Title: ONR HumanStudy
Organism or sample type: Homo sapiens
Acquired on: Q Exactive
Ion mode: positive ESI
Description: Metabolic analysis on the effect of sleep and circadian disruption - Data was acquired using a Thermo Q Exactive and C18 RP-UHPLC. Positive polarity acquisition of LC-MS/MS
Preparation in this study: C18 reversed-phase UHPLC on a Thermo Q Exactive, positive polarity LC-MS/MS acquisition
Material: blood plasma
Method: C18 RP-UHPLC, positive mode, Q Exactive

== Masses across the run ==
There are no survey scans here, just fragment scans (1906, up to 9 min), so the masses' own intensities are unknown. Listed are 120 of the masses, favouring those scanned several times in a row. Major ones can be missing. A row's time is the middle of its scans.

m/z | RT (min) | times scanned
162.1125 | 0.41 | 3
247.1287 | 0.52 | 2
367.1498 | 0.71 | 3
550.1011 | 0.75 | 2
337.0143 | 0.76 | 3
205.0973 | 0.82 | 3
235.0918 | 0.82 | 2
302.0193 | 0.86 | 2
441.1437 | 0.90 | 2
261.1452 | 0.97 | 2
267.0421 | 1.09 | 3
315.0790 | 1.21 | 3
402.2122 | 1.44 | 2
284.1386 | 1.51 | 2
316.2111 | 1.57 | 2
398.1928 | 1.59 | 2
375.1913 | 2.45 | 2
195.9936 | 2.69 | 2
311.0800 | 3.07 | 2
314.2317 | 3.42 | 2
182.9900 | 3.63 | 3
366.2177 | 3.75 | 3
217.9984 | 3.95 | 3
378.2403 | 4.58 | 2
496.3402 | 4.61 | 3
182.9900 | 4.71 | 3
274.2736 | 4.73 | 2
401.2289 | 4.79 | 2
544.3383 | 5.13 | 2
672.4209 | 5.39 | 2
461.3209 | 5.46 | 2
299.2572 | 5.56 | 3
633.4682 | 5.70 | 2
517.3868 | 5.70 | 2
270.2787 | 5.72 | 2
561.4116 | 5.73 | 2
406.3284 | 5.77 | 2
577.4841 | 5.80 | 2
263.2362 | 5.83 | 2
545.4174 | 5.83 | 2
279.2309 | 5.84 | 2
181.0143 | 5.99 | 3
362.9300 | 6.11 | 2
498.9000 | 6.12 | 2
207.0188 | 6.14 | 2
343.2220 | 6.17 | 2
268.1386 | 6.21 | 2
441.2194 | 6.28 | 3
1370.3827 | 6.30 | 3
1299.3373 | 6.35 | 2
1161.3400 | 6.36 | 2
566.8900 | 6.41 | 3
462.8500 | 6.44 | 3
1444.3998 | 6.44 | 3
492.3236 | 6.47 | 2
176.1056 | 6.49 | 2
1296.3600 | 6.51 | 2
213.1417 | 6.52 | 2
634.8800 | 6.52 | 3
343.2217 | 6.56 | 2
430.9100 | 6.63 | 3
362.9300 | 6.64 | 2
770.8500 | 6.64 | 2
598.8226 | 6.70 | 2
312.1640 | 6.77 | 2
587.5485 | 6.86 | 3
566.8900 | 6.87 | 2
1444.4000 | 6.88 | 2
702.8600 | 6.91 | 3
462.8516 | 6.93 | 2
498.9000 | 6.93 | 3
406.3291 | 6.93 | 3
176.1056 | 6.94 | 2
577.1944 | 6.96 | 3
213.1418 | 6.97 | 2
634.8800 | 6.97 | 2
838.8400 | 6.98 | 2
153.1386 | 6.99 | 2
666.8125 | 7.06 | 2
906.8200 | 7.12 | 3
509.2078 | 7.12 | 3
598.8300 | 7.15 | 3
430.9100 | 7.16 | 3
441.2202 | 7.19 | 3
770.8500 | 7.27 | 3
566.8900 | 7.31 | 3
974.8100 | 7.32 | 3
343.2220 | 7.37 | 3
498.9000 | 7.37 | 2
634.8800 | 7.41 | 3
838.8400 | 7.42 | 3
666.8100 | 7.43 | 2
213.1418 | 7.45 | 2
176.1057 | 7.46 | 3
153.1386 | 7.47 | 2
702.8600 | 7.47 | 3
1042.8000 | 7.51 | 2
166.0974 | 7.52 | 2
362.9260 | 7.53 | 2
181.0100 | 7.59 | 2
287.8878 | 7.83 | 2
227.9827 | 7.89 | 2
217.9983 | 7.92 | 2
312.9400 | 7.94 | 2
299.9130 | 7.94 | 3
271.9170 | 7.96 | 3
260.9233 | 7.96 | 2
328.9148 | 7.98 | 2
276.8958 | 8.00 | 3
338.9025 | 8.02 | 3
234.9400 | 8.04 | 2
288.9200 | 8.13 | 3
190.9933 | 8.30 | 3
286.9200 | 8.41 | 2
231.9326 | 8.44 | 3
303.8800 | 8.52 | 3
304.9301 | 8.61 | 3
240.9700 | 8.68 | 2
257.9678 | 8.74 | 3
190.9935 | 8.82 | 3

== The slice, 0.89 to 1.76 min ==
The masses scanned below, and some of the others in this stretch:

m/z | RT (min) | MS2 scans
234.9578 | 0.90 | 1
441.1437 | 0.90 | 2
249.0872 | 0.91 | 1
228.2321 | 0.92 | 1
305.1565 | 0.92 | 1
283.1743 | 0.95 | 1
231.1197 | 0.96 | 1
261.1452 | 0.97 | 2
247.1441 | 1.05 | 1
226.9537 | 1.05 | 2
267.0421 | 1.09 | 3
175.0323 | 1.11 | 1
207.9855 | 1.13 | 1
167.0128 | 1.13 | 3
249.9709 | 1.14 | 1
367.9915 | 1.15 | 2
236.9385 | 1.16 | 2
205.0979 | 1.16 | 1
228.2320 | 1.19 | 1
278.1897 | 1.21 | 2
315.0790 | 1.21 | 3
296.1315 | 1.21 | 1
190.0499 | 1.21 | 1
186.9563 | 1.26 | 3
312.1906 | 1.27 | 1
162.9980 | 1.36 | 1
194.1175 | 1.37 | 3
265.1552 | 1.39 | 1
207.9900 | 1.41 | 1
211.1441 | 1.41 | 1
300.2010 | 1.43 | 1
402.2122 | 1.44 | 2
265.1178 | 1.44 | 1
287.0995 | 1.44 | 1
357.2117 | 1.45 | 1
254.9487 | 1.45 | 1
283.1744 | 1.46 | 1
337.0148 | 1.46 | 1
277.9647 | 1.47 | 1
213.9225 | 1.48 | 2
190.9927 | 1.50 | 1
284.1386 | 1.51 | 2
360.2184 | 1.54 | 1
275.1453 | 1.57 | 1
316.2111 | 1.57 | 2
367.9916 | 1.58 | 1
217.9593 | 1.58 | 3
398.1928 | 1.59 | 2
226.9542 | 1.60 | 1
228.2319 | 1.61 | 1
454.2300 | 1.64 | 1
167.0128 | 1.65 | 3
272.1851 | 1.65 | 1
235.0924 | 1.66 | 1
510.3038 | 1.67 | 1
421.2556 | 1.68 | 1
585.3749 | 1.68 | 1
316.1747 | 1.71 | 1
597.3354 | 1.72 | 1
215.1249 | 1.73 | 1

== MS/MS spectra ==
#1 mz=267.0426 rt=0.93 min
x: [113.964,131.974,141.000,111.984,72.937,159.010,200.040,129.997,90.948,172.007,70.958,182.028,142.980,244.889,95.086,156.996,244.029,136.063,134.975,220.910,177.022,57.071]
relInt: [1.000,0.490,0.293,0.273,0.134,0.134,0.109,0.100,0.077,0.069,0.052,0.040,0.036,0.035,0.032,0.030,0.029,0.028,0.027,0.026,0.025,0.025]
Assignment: Likely iron adduct ion: FeC10H15N2O3+. (p = 0.91)

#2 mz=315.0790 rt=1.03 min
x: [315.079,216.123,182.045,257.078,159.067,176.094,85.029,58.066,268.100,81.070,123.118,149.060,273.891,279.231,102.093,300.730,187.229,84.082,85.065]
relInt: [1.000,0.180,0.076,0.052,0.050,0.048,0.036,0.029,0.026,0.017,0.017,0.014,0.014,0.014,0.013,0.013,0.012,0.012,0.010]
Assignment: Composition C10H16N2NaO8+; not identified further. This scan alone may not settle the call.

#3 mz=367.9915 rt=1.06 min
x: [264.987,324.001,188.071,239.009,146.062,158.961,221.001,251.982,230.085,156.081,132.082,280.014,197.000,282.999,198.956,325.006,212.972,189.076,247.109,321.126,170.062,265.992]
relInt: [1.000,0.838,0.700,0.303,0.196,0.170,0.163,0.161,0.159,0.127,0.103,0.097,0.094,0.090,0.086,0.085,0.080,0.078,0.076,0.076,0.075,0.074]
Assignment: Reads as metal adduct ion. This scan alone may not settle the call. (p = 0.77)

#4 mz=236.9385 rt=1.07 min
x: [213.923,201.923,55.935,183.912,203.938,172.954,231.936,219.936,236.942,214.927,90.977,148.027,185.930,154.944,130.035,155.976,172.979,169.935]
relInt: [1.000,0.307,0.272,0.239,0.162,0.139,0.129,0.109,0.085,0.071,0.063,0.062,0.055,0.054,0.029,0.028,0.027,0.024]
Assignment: Reads as inorganic or metal-containing ion. (p = 0.80)

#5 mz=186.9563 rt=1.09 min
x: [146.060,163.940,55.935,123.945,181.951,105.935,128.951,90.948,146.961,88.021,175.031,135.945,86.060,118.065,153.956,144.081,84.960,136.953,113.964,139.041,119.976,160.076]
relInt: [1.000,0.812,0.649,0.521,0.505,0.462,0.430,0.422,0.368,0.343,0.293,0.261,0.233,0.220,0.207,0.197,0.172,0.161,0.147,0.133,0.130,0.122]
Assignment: Reads as inorganic or metal-containing ion. (p = 0.80)

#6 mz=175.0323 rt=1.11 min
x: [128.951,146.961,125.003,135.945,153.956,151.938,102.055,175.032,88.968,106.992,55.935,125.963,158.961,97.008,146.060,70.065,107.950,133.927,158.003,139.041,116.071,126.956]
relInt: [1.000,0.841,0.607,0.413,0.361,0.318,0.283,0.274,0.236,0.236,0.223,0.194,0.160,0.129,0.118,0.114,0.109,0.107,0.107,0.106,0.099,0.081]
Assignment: No annotation.

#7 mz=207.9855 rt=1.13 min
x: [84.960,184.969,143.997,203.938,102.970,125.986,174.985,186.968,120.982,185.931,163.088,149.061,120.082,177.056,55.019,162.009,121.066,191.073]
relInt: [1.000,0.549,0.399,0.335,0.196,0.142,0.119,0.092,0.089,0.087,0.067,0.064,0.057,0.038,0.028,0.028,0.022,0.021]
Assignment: Reads as inorganic or metal-containing ion. (p = 0.80)

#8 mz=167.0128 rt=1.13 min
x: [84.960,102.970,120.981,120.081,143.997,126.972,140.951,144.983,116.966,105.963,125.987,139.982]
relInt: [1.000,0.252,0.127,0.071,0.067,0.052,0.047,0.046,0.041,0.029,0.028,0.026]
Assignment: Reads as inorganic or metal-containing ion. (p = 0.80)

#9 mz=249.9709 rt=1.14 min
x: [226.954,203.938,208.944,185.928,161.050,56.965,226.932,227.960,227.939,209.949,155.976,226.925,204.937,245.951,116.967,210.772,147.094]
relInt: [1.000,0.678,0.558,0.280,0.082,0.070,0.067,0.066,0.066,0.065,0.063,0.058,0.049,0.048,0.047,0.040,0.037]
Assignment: Reads as inorganic or metal-containing ion. (p = 0.80)

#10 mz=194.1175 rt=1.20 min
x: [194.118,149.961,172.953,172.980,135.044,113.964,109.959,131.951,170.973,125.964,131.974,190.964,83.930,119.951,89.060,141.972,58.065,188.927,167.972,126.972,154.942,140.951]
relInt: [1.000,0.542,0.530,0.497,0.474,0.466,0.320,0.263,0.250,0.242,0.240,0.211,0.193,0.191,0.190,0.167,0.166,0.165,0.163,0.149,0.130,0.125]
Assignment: Ion formula probably C11H16NO2+. Much of the strong signal is not assigned to this ion.

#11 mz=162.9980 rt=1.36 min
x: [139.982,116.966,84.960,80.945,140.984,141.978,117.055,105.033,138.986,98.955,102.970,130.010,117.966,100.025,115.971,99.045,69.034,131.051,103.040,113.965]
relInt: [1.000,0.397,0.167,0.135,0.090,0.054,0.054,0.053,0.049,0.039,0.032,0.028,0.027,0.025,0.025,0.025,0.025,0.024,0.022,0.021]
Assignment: Reads as inorganic or metal-containing ion. (p = 0.80)

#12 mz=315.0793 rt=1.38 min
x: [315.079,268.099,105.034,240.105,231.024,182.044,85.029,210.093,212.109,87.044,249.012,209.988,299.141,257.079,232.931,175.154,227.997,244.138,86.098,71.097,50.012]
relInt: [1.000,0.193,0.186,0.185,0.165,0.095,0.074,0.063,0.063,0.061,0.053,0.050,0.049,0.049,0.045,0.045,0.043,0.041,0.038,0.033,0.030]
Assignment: Composition C10H16N2NaO8+; not identified further. This scan alone may not settle the call.

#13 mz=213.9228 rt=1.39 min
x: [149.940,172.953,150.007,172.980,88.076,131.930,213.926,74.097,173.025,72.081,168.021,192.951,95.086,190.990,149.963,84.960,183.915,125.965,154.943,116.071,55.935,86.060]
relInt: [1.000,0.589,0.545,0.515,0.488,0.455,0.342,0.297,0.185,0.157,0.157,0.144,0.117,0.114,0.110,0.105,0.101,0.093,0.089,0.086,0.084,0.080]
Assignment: Reads as inorganic or metal-containing ion. This scan alone may not settle the call. (p = 0.78)

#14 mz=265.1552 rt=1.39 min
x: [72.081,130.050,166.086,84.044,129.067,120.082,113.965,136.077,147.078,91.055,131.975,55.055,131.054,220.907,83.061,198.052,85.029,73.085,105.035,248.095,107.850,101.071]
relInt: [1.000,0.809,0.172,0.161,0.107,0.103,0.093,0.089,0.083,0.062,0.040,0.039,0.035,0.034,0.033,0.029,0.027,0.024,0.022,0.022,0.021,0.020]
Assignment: [M+H]+ of C14H20N2O3; probably Valylphenylalanine, CC(C)C(N)C(=O)NC(Cc1ccccc1)C(=O)O or a near isomer. (p = 0.71). Class: Carboxylic acids and derivatives.
Annotated peaks:
72.081: C4H10N+
84.044: C4H6NO+
91.055: C7H7+
130.050: C5H8NO3+
166.086: C9H12NO2+ (loss of C5H9NO)

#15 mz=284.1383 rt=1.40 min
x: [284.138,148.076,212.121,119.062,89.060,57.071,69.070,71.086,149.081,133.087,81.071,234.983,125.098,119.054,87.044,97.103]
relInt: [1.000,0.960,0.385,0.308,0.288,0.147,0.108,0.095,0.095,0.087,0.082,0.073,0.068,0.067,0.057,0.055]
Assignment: Composition C16H18N3O2+; not identified further. This scan alone may not settle the call. (p = 0.95).
Annotated peaks:
57.071: C4H9+
69.070: C5H9+
71.086: C5H11+
81.071: C6H9+
87.044: C4H7O2+
148.076: C9H10NO+
284.138: C16H18N3O2+ (precursor)

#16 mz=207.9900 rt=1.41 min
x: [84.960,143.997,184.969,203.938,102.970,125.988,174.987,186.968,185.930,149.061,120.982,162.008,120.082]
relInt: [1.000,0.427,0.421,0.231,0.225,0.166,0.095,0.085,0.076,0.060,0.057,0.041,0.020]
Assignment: Reads as inorganic or metal-containing ion. (p = 0.80)

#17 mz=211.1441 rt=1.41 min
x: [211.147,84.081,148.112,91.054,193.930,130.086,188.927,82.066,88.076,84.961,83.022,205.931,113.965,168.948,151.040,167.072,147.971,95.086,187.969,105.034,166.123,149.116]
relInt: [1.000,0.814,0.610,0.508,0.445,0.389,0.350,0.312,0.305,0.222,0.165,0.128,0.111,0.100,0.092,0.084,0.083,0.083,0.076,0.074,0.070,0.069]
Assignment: Formula candidates: C11H19N2O2+, score 0.43. Small ions: 166.123 C10H16NO+, 148.112 C10H14N+, 95.086 C7H11+, 91.054 C7H7+, 88.076 C4H10NO+, 84.081 C5H10N+, 82.066 C5H8N+. Commonly read as 91.054 (benzyl or tropylium), 84.081 (lysine or pipecolate immonium), though other structures fit.

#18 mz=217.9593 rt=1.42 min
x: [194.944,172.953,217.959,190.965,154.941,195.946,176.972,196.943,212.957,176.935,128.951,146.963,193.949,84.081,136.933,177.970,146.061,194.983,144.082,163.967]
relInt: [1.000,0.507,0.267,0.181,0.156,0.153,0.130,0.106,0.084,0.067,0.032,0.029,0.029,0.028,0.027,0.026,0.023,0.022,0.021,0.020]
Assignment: Reads as inorganic or metal-containing ion. (p = 0.80)

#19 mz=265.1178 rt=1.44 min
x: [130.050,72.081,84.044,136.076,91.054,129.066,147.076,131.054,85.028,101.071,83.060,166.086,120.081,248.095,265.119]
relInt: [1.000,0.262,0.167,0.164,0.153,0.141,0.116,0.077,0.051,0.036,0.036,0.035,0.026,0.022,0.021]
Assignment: C13H16N2O4, seen as [M+H]+. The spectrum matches Phenylacetylglutamine, NC(=O)CCC(NC(=O)Cc1ccccc1)C(=O)O (MSI level 2). Belongs to Carboxylic acids and derivatives.
Annotated peaks:
83.060: C4H7N2+
84.044: C4H6NO+
91.054: C7H7+ benzyl/tropylium
101.071: C4H9N2O+
129.066: C5H9N2O2+
130.050: C5H8NO3+
136.076: C8H10NO+
147.076: C5H11N2O3+
265.119: C13H17N2O4+ (precursor)

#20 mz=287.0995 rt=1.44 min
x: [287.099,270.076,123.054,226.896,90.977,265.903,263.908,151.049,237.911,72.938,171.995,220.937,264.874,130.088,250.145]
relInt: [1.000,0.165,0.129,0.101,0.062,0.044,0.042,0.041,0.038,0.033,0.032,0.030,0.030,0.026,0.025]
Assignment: Appears at about the same time as scan 19, and together they fit one molecule, C13H16N2O4, as [M+H]+ there and [M+Na]+ here. So this ion is probably C13H16N2NaO4+.

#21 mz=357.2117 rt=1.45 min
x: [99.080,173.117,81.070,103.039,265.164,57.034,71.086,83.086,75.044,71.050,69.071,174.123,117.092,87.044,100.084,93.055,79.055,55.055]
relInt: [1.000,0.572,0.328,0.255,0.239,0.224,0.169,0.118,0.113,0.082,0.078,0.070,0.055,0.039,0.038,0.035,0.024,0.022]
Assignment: Tentatively CCC(COCC(O)CO)(COCC(O)CO)COCC(O)CO (C15H32O9, [M+H]+). (p = 0.54). Class: Glycerolipids.
Annotated peaks:
57.034: C3H5O+
69.071: C5H9+
71.050: C4H7O+
71.086: C5H11+
75.044: C3H7O2+
81.070: C6H9+
83.086: C6H11+
99.080: C6H11O+
103.039: C4H7O3+
117.092: C6H13O2+
173.117: C9H17O3+
265.164: C12H25O6+ (loss of C3H8O3)
Candidates for C15H32O9 [M+H]+, with the chance of each:
CCC(COCC(O)CO)(COCC(O)CO)COCC(O)CO: 0.54
3-[5,6-bis(2,3-dihydroxypropoxy)hexoxy]propane-1,2-diol, OCC(O)COCCCCC(COCC(O)CO)OCC(O)CO: 0.04
CCC(COC(CO)CO)(COC(CO)CO)COC(CO)CO (in silico): 0.04
other: 0.38

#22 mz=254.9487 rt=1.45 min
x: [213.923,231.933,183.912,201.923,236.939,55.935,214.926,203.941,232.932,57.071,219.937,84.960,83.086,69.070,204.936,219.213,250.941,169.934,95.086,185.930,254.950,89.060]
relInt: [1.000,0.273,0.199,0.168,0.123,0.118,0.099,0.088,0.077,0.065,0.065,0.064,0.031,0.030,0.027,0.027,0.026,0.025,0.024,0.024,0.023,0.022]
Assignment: Reads as inorganic or metal-containing ion. (p = 0.80)

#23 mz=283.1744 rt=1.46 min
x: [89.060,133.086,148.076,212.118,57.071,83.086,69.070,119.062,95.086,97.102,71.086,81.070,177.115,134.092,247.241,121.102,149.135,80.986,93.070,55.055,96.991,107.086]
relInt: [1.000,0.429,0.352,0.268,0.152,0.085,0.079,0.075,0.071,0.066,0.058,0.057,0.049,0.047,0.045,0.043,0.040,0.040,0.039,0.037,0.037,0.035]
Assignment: [M+H]+ of C12H26O7, probably Hexaethylene glycol, OCCOCCOCCOCCOCCOCCO. This scan alone may not settle the call. (p = 0.78).
Annotated peaks:
57.071: C4H9+
69.070: C5H9+
71.086: C5H11+
81.070: C6H9+
83.086: C6H11+
89.060: C4H9O2+
95.086: C7H11+
97.102: C7H13+
121.102: C9H13+
133.086: C6H13O3+
Candidates for C12H26O7 [M+H]+, with the chance of each:
Hexaethylene glycol, OCCOCCOCCOCCOCCOCCO: 0.78
other: 0.22

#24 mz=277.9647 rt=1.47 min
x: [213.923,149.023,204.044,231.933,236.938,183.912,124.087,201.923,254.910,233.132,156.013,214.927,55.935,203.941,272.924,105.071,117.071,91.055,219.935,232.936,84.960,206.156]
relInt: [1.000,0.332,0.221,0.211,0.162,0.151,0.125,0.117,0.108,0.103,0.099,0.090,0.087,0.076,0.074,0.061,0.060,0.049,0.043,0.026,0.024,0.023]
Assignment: Reads as inorganic or metal-containing ion. (p = 0.80)

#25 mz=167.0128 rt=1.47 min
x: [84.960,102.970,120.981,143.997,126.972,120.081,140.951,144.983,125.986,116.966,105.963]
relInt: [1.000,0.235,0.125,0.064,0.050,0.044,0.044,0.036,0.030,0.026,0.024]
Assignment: Reads as inorganic or metal-containing ion. (p = 0.80)

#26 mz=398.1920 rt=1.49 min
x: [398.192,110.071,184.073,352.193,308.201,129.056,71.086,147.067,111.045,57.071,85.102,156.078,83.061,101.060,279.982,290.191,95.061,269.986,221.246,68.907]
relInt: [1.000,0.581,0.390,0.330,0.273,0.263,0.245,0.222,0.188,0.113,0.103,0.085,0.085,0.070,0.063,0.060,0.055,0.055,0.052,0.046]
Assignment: Small ions: 111.045 C6H7O2+, 101.060 C5H9O2+, 95.061 C5H7N2+, 85.102 C6H13+, 83.061 C4H7N2+, 71.086 C5H11+, 57.071 C4H9+.

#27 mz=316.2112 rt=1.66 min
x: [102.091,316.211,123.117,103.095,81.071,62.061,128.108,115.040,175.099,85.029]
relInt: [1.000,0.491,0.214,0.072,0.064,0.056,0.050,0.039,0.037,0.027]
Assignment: Likely formula C16H29NO5 ([M+H]+, ion C16H30NO5+). (p = 0.90). Class: Fatty Acyls.
Annotated peaks:
62.061: C2H8NO+
81.071: C6H9+
102.091: C5H12NO+
123.117: C9H15+
316.211: C16H30NO5+ (precursor)
Candidates for C16H29NO5 [M+H]+, with the chance of each:
COC(=O)CCC(=O)OCCN1C(C)(C)CC(O)CC1(C)C: 0.11
CC1(C)CC(OC(=O)CCCC(=O)O)CC(C)(C)N1CCO (in silico): 0.03
COC(=O)CCC(=O)OC1CC(C)(C)N(CCO)C(C)(C)C1 (in silico): 0.03
other: 0.83

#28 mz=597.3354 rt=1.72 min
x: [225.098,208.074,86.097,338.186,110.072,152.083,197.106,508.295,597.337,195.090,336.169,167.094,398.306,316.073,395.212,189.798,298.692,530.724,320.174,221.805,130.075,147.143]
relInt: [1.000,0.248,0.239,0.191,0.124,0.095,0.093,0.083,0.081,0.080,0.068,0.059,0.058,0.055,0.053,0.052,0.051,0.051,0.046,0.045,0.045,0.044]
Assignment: Likely formula C26H44N8O8 ([M+H]+, ion C26H45N8O8+). (p = 0.90). Class: Polypeptides.
Annotated peaks:
86.097: C5H12N+
110.072: C5H8N3+
152.083: C7H10N3O+
597.337: C26H45N8O8+ (precursor)

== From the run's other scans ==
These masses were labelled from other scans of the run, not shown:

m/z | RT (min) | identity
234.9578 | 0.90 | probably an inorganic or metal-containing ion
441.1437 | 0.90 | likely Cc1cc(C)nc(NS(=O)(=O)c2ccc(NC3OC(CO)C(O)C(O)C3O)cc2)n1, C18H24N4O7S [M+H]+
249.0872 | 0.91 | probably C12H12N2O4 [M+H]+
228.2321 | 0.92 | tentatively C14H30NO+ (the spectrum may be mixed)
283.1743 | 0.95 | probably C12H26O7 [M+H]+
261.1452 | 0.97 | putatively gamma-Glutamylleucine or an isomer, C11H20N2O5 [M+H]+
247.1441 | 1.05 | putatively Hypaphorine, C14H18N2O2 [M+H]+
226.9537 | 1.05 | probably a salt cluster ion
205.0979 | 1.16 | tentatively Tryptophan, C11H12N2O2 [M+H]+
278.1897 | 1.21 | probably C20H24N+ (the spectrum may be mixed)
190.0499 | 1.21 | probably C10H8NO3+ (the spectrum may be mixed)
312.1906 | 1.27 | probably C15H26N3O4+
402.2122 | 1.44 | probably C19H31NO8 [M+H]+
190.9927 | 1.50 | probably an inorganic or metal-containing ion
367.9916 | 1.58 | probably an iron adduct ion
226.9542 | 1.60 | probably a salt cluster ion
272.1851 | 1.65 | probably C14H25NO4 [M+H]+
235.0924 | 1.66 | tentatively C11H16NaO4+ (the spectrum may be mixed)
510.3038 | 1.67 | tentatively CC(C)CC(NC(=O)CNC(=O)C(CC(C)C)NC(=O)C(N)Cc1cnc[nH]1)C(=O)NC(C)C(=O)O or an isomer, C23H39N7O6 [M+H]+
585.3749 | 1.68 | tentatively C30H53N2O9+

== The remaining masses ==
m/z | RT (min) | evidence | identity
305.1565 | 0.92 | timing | probably [M+Na]+ of the molecule that gives 283.1743 (C12H26O7)
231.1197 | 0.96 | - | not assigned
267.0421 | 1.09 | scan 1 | probably an iron adduct ion
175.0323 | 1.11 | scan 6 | not assigned
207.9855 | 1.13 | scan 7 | probably an inorganic or metal-containing ion
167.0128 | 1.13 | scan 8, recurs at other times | probably an inorganic or metal-containing ion (perhaps background, or a peak's tail)
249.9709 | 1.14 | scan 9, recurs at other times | probably an inorganic or metal-containing ion (perhaps background, or a peak's tail)
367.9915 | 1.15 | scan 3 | probably a metal adduct ion
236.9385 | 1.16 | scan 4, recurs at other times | probably an inorganic or metal-containing ion (perhaps background, or a peak's tail)
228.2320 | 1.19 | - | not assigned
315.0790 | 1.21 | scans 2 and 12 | probably C10H16N2NaO8+
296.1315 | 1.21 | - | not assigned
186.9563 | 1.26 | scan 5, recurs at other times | probably an inorganic or metal-containing ion (perhaps background, or a peak's tail)
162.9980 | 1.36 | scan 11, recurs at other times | probably an inorganic or metal-containing ion (perhaps background, or a peak's tail)
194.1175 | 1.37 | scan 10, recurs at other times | tentatively C11H16NO2+ (the spectrum may be mixed) (perhaps background, or a peak's tail)
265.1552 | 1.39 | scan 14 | likely Valylphenylalanine or an isomer, C14H20N2O3 [M+H]+
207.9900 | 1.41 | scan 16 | probably an inorganic or metal-containing ion
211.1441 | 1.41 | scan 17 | not assigned
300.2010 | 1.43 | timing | probably [M+NH4]+ of the molecule that gives 283.1744 (likely Hexaethylene glycol), usually a lab contaminant
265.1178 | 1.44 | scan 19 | putatively Phenylacetylglutamine, C13H16N2O4 [M+H]+
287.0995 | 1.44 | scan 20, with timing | probably [M+Na]+ of the molecule that gives 265.1178 (putatively Phenylacetylglutamine)
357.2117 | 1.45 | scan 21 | tentatively CCC(COCC(O)CO)(COCC(O)CO)COCC(O)CO, C15H32O9 [M+H]+, usually a lab contaminant
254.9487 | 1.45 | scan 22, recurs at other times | probably an inorganic or metal-containing ion (perhaps background, or a peak's tail)
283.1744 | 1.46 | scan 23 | likely Hexaethylene glycol, C12H26O7 [M+H]+, usually a lab contaminant
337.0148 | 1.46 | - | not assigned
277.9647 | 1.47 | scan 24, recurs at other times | probably an inorganic or metal-containing ion (perhaps background, or a peak's tail)
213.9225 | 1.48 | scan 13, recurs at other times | probably an inorganic or metal-containing ion (perhaps background, or a peak's tail)
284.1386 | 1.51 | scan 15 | probably C16H18N3O2+
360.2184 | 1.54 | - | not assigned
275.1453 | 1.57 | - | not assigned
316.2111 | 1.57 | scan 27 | probably C16H29NO5 [M+H]+
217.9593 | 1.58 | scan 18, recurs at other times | probably an inorganic or metal-containing ion (perhaps background, or a peak's tail)
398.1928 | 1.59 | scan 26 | not assigned
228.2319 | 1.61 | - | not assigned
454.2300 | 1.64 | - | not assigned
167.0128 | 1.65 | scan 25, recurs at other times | probably an inorganic or metal-containing ion (perhaps background, or a peak's tail)
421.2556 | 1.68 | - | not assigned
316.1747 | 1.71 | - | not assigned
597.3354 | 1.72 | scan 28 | probably C26H44N8O8 [M+H]+
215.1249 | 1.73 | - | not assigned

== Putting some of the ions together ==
- At 0.95 min, 2 masses probably come from one molecule, C12H26O7: 283.1743 [M+H]+ and 305.1565 [M+Na]+.
- At 1.44 min, 2 masses probably come from one molecule, putatively Phenylacetylglutamine (C13H16N2O4): 265.1178 [M+H]+ and 287.0995 [M+Na]+.
- At 1.46 min, 2 masses probably come from one molecule, likely Hexaethylene glycol (C12H26O7), usually a lab contaminant: 283.1744 [M+H]+ and 300.2010 [M+NH4]+.